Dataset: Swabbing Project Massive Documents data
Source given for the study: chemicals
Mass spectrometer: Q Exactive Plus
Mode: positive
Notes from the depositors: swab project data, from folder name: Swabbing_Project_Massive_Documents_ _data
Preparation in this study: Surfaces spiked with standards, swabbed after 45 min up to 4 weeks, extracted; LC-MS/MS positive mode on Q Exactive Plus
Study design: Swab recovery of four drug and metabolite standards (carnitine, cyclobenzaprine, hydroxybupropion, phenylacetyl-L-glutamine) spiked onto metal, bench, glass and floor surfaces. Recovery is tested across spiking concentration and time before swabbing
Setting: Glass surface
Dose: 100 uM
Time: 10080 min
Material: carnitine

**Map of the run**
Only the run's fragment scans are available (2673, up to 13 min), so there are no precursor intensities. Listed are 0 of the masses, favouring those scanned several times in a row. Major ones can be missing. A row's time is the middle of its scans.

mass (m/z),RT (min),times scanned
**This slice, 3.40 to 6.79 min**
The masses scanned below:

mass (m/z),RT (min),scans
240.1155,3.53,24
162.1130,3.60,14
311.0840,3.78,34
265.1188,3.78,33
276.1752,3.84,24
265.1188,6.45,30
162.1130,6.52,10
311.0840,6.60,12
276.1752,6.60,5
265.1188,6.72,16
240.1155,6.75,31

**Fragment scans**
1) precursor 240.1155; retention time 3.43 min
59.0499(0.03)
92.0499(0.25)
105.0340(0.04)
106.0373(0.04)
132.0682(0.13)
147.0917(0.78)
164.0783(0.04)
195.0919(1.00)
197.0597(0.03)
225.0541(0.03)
Fragments with one fitting formula: 147.0917 C9H11N2+, 92.0499 C6H6N+. Formula: undetermined. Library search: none.

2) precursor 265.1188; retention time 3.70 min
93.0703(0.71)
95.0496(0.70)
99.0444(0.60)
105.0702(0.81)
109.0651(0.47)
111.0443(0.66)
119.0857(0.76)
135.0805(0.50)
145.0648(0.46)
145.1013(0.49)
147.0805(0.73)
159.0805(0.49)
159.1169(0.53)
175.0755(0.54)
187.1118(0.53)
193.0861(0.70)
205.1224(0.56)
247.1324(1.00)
Composition C13H17N2O4+; not identified further. Confidence 0.93.
Annotated peaks:
- 93.0703 C7H9+
- 95.0496 C6H7O+
- 99.0444 C5H7O2+
- 105.0702 C8H9+
- 109.0651 C7H9O+
- 111.0443 C6H7O2+
- 119.0857 C9H11+
- 135.0805 C9H11O+
- 145.0648 C10H9O+
- 145.1013 C11H13+
- 147.0805 C10H11O+
- 159.0805 C11H11O+
- 159.1169 C12H15+
- 175.0755 C11H11O2+ loss of C2H6N2O2
- 193.0861 C11H13O3+ loss of C2H4N2O

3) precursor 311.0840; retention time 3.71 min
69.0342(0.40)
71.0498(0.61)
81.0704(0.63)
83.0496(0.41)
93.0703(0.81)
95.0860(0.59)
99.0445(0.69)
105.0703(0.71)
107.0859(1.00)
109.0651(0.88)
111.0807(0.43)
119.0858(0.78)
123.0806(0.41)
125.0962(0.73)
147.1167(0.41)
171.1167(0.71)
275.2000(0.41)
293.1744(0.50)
Likely Sulfadimethoxine, COc1cc(NS(=O)(=O)c2ccc(N)cc2)nc(OC)n1 or a close isomer (C12H14N4O4S, [M+H]+). A better scan would help confirm this. Confidence 0.81.
Candidates for C12H14N4O4S [M+H]+, with the chance of each:
- Sulfadimethoxine, COc1cc(NS(=O)(=O)c2ccc(N)cc2)nc(OC)n1 35%
- Sulfadoxine, COc1ncnc(NS(=O)(=O)c2ccc(N)cc2)c1OC 7%
- sulphamoprine, COc1cc(OC)nc(NS(=O)(=O)c2ccc(N)cc2)n1 5%
- other 53%
Annotated peaks:
- 69.0342 C4H5O+
- 71.0498 C4H7O+
- 81.0704 C6H9+
- 83.0496 C5H7O+
- 93.0703 C7H9+
- 95.0860 C7H11+
- 99.0445 C5H7O2+
- 105.0703 C8H9+
- 107.0859 C8H11+
- 109.0651 C7H9O+
- 111.0807 C7H11O+
- 119.0858 C9H11+
- 123.0806 C8H11O+
- 125.0962 C8H13O+

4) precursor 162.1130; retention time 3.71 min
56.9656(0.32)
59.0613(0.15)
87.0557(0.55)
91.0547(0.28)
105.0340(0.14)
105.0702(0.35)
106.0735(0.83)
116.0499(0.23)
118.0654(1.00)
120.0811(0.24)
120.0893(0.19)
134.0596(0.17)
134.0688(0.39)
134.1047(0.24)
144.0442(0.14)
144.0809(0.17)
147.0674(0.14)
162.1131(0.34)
Composition C7H16NO3+; not identified further. A better scan would help confirm this. Much of the strong signal is not assigned to this ion.

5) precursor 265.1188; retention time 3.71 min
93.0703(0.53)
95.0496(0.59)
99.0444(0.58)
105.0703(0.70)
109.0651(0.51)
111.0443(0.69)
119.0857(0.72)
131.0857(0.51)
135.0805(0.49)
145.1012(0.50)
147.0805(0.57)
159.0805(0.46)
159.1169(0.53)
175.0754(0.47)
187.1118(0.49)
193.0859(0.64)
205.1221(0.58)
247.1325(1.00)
Composition C13H17N2O4+; not identified further. Confidence 0.93.
Annotated peaks:
- 93.0703 C7H9+
- 95.0496 C6H7O+
- 99.0444 C5H7O2+
- 105.0703 C8H9+
- 109.0651 C7H9O+
- 111.0443 C6H7O2+
- 119.0857 C9H11+
- 131.0857 C10H11+
- 135.0805 C9H11O+
- 145.1012 C11H13+
- 147.0805 C10H11O+
- 159.0805 C11H11O+
- 159.1169 C12H15+
- 175.0754 C11H11O2+ loss of C2H6N2O2
- 193.0859 C11H13O3+ loss of C2H4N2O

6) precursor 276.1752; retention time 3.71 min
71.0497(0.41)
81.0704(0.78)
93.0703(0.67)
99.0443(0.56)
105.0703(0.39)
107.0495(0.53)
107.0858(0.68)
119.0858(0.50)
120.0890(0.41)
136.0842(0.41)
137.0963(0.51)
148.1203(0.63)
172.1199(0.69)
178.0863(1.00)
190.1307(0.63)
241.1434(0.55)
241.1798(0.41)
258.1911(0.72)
Tentative composition C20H22N+. The call may need more than this one scan. Much of the strong signal is not assigned to this ion.

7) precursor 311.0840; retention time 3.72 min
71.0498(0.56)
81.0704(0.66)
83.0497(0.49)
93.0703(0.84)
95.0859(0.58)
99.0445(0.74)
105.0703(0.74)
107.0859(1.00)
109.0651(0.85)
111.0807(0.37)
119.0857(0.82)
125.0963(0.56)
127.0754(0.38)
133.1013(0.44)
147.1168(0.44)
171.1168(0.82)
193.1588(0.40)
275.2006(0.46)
Likely Sulfadimethoxine, COc1cc(NS(=O)(=O)c2ccc(N)cc2)nc(OC)n1 or a close isomer (C12H14N4O4S, [M+H]+). Confidence 0.84. Likely class: Benzene and substituted derivatives. A better scan would help confirm this.
Candidates for C12H14N4O4S [M+H]+, with the chance of each:
- Sulfadimethoxine, COc1cc(NS(=O)(=O)c2ccc(N)cc2)nc(OC)n1 35%
- Sulfadoxine, COc1ncnc(NS(=O)(=O)c2ccc(N)cc2)c1OC 7%
- sulphamoprine, COc1cc(OC)nc(NS(=O)(=O)c2ccc(N)cc2)n1 5%
- other 53%
Annotated peaks:
- 71.0498 C4H7O+
- 81.0704 C6H9+
- 83.0497 C5H7O+
- 93.0703 C7H9+
- 95.0859 C7H11+
- 99.0445 C5H7O2+
- 105.0703 C8H9+
- 107.0859 C8H11+
- 109.0651 C7H9O+
- 111.0807 C7H11O+
- 119.0857 C9H11+
- 125.0963 C8H13O+
- 127.0754 C7H11O2+
- 133.1013 C10H13+

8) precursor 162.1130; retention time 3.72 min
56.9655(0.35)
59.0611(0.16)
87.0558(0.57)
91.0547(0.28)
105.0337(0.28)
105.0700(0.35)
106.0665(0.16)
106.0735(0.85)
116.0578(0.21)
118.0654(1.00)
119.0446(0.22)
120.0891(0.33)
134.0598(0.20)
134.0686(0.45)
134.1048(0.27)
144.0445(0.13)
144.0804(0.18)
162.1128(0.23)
Composition C7H16NO3+; not identified further. A better scan would help confirm this. Much of the strong signal is not assigned to this ion.

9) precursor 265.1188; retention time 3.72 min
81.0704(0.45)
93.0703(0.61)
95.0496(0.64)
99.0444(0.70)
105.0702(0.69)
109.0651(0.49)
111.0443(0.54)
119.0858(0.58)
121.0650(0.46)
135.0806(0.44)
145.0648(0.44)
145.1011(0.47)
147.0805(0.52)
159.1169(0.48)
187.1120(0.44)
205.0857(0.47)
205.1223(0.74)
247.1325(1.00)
Composition C13H17N2O4+; not identified further. Confidence 0.98. Likely class: Carboxylic acids and derivatives. A better scan would help confirm this.
Annotated peaks:
- 81.0704 C6H9+
- 93.0703 C7H9+
- 95.0496 C6H7O+
- 99.0444 C5H7O2+
- 105.0702 C8H9+
- 109.0651 C7H9O+
- 111.0443 C6H7O2+
- 119.0858 C9H11+
- 121.0650 C8H9O+
- 135.0806 C9H11O+
- 145.0648 C10H9O+
- 145.1011 C11H13+
- 147.0805 C10H11O+
- 159.1169 C12H15+
- 205.0857 C12H13O3+ loss of CH4N2O

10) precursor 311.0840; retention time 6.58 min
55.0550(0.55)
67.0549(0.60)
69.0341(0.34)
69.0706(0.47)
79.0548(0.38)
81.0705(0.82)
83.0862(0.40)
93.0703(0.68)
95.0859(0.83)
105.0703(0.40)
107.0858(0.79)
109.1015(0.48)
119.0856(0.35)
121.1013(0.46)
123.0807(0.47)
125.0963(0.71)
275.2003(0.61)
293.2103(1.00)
Fragments with one fitting formula: 119.0856 C9H11+, 109.1015 C8H13+, 107.0858 C8H11+, 105.0703 C8H9+, 95.0859 C7H11+, 93.0703 C7H9+, 83.0862 C6H11+, 81.0705 C6H9+, 79.0548 C6H7+, 69.0706 C5H9+, 69.0341 C4H5O+, 67.0549 C5H7+, 55.0550 C4H7+. Formula: undetermined. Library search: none.

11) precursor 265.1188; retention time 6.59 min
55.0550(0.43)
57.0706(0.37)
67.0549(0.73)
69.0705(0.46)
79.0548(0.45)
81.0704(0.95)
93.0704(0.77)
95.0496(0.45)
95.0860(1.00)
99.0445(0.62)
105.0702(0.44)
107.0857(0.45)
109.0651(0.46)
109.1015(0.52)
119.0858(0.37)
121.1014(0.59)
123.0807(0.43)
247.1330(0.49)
Composition C13H17N2O4+; not identified further. A better scan would help confirm this. Confidence 0.93.
Annotated peaks:
- 55.0550 C4H7+
- 57.0706 C4H9+
- 67.0549 C5H7+
- 69.0705 C5H9+
- 79.0548 C6H7+
- 81.0704 C6H9+
- 93.0704 C7H9+
- 95.0496 C6H7O+
- 95.0860 C7H11+
- 99.0445 C5H7O2+
- 105.0702 C8H9+
- 107.0857 C8H11+
- 109.0651 C7H9O+
- 109.1015 C8H13+
- 119.0858 C9H11+
- 121.1014 C9H13+
- 123.0807 C8H11O+

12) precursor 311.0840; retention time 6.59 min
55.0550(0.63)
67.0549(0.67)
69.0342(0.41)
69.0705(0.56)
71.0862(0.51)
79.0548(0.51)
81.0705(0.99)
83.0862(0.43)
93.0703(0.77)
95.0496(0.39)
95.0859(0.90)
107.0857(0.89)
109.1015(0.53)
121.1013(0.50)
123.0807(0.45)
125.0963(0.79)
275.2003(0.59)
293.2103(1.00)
Fragments with one fitting formula: 109.1015 C8H13+, 107.0857 C8H11+, 95.0859 C7H11+, 93.0703 C7H9+, 83.0862 C6H11+, 81.0705 C6H9+, 79.0548 C6H7+, 71.0862 C5H11+, 69.0705 C5H9+, 69.0342 C4H5O+, 67.0549 C5H7+, 55.0550 C4H7+. Formula: undetermined. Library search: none.

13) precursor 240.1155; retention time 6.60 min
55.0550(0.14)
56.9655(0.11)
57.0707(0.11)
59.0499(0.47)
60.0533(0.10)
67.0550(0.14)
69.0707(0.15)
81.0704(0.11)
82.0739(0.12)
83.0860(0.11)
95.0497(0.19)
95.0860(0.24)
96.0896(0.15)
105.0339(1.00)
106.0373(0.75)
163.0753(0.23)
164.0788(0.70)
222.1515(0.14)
Likely formula C13H18ClNO ([M+H]+, ion C13H19ClNO+). A better scan would help confirm this. Confidence 0.79.
Annotated peaks:
- 55.0550 C4H7+
- 57.0707 C4H9+
- 59.0499 C3H7O+
- 67.0550 C5H7+
- 69.0707 C5H9+
- 81.0704 C6H9+
- 83.0860 C6H11+
- 95.0497 C6H7O+
- 95.0860 C7H11+
- 105.0339 C7H5O+

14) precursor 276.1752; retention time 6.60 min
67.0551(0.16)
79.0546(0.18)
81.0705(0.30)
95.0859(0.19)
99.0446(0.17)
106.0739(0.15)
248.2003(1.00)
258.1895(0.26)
Tentative composition C20H22N+. A better scan would help confirm this.

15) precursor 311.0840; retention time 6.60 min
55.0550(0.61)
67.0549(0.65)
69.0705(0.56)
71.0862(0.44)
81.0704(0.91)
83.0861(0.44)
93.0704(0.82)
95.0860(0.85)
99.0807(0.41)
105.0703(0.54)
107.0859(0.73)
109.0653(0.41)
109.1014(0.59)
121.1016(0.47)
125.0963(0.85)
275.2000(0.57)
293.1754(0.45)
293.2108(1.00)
Fragments with one fitting formula: 109.1014 C8H13+, 107.0859 C8H11+, 105.0703 C8H9+, 95.0860 C7H11+, 93.0704 C7H9+, 83.0861 C6H11+, 81.0704 C6H9+, 71.0862 C5H11+, 69.0705 C5H9+, 67.0549 C5H7+, 55.0550 C4H7+. Formula: undetermined. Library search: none.

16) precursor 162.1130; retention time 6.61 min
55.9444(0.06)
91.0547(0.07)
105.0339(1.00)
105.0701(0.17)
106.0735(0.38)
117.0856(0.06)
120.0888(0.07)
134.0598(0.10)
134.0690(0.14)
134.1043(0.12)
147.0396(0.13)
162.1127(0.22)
Composition C7H16NO3+; not identified further. A better scan would help confirm this. Much of the strong signal is not assigned to this ion.

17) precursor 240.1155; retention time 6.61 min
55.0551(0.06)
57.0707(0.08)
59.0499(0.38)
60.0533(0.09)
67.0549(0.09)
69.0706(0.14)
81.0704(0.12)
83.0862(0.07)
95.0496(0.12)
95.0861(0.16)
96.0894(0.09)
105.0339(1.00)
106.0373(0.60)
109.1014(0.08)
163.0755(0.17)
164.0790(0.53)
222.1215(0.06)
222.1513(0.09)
Likely formula C13H18ClNO ([M+H]+, ion C13H19ClNO+). A better scan would help confirm this. Confidence 0.79.
Annotated peaks:
- 55.0551 C4H7+
- 57.0707 C4H9+
- 59.0499 C3H7O+
- 67.0549 C5H7+
- 69.0706 C5H9+
- 81.0704 C6H9+
- 83.0862 C6H11+
- 95.0496 C6H7O+
- 95.0861 C7H11+
- 105.0339 C7H5O+
- 109.1014 C8H13+

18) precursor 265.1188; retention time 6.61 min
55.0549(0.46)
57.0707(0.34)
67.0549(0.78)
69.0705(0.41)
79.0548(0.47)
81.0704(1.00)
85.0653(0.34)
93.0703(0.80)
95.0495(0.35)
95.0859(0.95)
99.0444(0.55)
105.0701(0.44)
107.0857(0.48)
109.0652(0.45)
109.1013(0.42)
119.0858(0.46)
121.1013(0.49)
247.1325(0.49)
Composition C13H17N2O4+; not identified further. A better scan would help confirm this. Confidence 0.93.
Annotated peaks:
- 55.0549 C4H7+
- 57.0707 C4H9+
- 67.0549 C5H7+
- 69.0705 C5H9+
- 79.0548 C6H7+
- 81.0704 C6H9+
- 85.0653 C5H9O+
- 93.0703 C7H9+
- 95.0495 C6H7O+
- 95.0859 C7H11+
- 99.0444 C5H7O2+
- 105.0701 C8H9+
- 107.0857 C8H11+
- 109.0652 C7H9O+
- 109.1013 C8H13+
- 119.0858 C9H11+
- 121.1013 C9H13+

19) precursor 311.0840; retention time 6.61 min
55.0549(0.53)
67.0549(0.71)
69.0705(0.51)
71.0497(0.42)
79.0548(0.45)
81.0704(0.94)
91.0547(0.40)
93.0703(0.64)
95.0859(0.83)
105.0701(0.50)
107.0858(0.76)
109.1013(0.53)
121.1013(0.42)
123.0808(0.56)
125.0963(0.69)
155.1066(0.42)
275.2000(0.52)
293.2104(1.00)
Fragments with one fitting formula: 109.1013 C8H13+, 107.0858 C8H11+, 105.0701 C8H9+, 95.0859 C7H11+, 93.0703 C7H9+, 91.0547 C7H7+, 81.0704 C6H9+, 79.0548 C6H7+, 71.0497 C4H7O+, 69.0705 C5H9+, 67.0549 C5H7+, 55.0549 C4H7+. Formula: undetermined. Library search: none.

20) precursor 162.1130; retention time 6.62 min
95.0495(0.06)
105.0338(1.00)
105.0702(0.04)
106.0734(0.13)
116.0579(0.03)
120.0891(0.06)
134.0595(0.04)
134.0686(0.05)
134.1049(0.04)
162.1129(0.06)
Composition C7H16NO3+; not identified further. A better scan would help confirm this. Much of the strong signal is not assigned to this ion.

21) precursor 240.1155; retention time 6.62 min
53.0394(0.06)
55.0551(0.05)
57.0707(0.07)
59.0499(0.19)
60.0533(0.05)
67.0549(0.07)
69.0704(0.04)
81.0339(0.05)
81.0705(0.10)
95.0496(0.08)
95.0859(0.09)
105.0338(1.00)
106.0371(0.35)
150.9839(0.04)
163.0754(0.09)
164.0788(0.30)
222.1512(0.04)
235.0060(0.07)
Tentative composition C13H19ClNO+. A better scan would help confirm this. Confidence 0.83.
Annotated peaks:
- 53.0394 C4H5+
- 55.0551 C4H7+
- 57.0707 C4H9+
- 59.0499 C3H7O+
- 67.0549 C5H7+
- 69.0704 C5H9+
- 81.0339 C5H5O+
- 81.0705 C6H9+
- 95.0496 C6H7O+
- 95.0859 C7H11+
- 105.0338 C7H5O+

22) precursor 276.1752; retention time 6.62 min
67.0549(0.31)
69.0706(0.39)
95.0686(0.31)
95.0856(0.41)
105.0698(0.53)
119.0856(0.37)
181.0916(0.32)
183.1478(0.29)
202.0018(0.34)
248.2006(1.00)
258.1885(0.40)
Tentative composition C20H22N+. A better scan would help confirm this.

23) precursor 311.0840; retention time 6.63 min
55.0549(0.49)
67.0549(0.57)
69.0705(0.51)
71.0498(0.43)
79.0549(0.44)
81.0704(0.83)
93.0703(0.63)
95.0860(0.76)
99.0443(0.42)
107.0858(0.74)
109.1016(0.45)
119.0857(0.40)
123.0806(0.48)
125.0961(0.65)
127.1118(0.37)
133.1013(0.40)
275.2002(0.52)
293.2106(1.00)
Fragments with one fitting formula: 119.0857 C9H11+, 109.1016 C8H13+, 107.0858 C8H11+, 95.0860 C7H11+, 93.0703 C7H9+, 81.0704 C6H9+, 79.0549 C6H7+, 71.0498 C4H7O+, 69.0705 C5H9+, 67.0549 C5H7+, 55.0549 C4H7+. Formula: undetermined. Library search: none.

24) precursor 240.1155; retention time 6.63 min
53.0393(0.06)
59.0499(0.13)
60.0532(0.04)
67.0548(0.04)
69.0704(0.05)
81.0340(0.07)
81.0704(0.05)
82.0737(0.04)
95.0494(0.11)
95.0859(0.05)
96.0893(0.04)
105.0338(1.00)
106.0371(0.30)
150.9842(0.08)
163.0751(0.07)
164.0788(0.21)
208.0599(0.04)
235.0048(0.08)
Tentative composition C13H19ClNO+. A better scan would help confirm this. Confidence 0.83.
Annotated peaks:
- 53.0393 C4H5+
- 59.0499 C3H7O+
- 69.0704 C5H9+
- 81.0340 C5H5O+
- 81.0704 C6H9+
- 95.0494 C6H7O+
- 95.0859 C7H11+
- 105.0338 C7H5O+

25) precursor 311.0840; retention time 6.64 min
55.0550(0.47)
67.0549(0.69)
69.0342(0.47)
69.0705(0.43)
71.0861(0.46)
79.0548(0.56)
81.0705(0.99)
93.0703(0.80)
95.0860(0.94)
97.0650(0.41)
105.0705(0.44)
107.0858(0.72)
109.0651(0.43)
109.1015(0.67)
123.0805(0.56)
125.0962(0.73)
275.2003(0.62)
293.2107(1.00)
Fragments with one fitting formula: 109.1015 C8H13+, 107.0858 C8H11+, 105.0705 C8H9+, 95.0860 C7H11+, 93.0703 C7H9+, 81.0705 C6H9+, 79.0548 C6H7+, 71.0861 C5H11+, 69.0705 C5H9+, 69.0342 C4H5O+, 67.0549 C5H7+, 55.0550 C4H7+. Formula: undetermined. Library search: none.

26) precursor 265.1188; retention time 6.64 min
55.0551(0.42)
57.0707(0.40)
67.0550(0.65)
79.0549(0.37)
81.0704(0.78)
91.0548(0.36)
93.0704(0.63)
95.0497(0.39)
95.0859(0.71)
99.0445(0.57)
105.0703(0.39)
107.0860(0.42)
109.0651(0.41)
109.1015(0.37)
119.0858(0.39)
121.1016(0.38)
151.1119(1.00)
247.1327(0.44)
Composition C13H17N2O4+; not identified further. A better scan would help confirm this. Confidence 0.93.
Annotated peaks:
- 55.0551 C4H7+
- 57.0707 C4H9+
- 67.0550 C5H7+
- 79.0549 C6H7+
- 81.0704 C6H9+
- 91.0548 C7H7+
- 93.0704 C7H9+
- 95.0497 C6H7O+
- 95.0859 C7H11+
- 99.0445 C5H7O2+
- 105.0703 C8H9+
- 107.0860 C8H11+
- 109.0651 C7H9O+
- 109.1015 C8H13+
- 119.0858 C9H11+
- 121.1016 C9H13+
- 151.1119 C10H15O+

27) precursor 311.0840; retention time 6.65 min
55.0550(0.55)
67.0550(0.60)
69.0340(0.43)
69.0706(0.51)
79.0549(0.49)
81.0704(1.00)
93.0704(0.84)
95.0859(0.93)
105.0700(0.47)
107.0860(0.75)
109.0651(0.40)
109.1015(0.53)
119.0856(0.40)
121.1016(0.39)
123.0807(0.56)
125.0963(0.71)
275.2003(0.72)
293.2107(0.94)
Fragments with one fitting formula: 119.0856 C9H11+, 109.1015 C8H13+, 107.0860 C8H11+, 105.0700 C8H9+, 95.0859 C7H11+, 93.0704 C7H9+, 81.0704 C6H9+, 79.0549 C6H7+, 69.0706 C5H9+, 67.0550 C5H7+, 55.0550 C4H7+. Formula: undetermined. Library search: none.

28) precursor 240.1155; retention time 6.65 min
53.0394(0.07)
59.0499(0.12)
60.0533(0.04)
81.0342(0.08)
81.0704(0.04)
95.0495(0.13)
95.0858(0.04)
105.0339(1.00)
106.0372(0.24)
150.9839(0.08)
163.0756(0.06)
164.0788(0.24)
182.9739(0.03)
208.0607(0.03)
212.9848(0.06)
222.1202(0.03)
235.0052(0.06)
Tentative composition C13H19ClNO+. Confidence 0.65.
Annotated peaks:
- 53.0394 C4H5+
- 59.0499 C3H7O+
- 81.0342 C5H5O+
- 81.0704 C6H9+
- 95.0495 C6H7O+
- 95.0858 C7H11+
- 105.0339 C7H5O+

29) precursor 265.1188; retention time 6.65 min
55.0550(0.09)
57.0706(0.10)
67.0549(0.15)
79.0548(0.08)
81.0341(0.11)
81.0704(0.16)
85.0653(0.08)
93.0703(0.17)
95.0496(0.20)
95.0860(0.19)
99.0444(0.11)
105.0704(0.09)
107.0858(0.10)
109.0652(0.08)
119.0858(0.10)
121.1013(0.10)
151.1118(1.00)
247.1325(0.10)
Composition C13H17N2O4+; not identified further. A better scan would help confirm this. Confidence 0.93.
Annotated peaks:
- 55.0550 C4H7+
- 57.0706 C4H9+
- 67.0549 C5H7+
- 79.0548 C6H7+
- 81.0341 C5H5O+
- 81.0704 C6H9+
- 85.0653 C5H9O+
- 93.0703 C7H9+
- 95.0496 C6H7O+
- 95.0860 C7H11+
- 99.0444 C5H7O2+
- 105.0704 C8H9+
- 107.0858 C8H11+
- 109.0652 C7H9O+
- 119.0858 C9H11+
- 121.1013 C9H13+
- 151.1118 C10H15O+

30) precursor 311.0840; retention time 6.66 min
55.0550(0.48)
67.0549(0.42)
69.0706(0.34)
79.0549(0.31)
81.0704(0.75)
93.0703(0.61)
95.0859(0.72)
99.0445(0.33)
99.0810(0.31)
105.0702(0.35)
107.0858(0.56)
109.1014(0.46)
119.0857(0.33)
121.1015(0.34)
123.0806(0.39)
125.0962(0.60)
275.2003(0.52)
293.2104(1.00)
Fragments with one fitting formula: 119.0857 C9H11+, 109.1014 C8H13+, 107.0858 C8H11+, 105.0702 C8H9+, 99.0810 C6H11O+, 95.0859 C7H11+, 93.0703 C7H9+, 81.0704 C6H9+, 79.0549 C6H7+, 69.0706 C5H9+, 67.0549 C5H7+, 55.0550 C4H7+. Formula: undetermined. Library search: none.

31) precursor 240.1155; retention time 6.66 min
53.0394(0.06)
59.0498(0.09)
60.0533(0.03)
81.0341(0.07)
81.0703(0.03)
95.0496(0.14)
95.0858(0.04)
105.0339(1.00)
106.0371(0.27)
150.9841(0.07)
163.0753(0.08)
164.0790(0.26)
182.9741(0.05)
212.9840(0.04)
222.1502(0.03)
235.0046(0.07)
Tentative composition C13H19ClNO+. A better scan would help confirm this. Confidence 0.83.
Annotated peaks:
- 53.0394 C4H5+
- 59.0498 C3H7O+
- 81.0341 C5H5O+
- 95.0496 C6H7O+
- 105.0339 C7H5O+

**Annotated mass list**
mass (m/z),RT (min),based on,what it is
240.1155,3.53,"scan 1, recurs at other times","unlabelled (perhaps background, or a peak's tail)"
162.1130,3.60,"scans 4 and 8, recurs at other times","probably C7H16NO3+ (the spectrum may be mixed) (perhaps background, or a peak's tail)"
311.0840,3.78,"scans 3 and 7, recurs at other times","likely Sulfadimethoxine or an isomer, C12H14N4O4S [M+H]+, often an added standard (perhaps background, or a peak's tail)"
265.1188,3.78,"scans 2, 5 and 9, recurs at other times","C13H17N2O4+ (perhaps background, or a peak's tail)"
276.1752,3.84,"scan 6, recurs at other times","tentatively C20H22N+ (the spectrum may be mixed) (perhaps background, or a peak's tail)"
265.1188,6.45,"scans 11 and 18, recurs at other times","probably C13H17N2O4+ (perhaps background, or a peak's tail)"
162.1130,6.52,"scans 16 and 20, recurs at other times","probably C7H16NO3+ (the spectrum may be mixed) (perhaps background, or a peak's tail)"
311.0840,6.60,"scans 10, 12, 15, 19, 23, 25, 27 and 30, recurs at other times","unlabelled (perhaps background, or a peak's tail)"
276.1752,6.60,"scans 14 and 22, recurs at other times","tentatively C20H22N+ (perhaps background, or a peak's tail)"
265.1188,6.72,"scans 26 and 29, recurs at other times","probably C13H17N2O4+ (perhaps background, or a peak's tail)"
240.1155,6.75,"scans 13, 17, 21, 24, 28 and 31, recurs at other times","probably C13H18ClNO [M+H]+ (perhaps background, or a peak's tail)"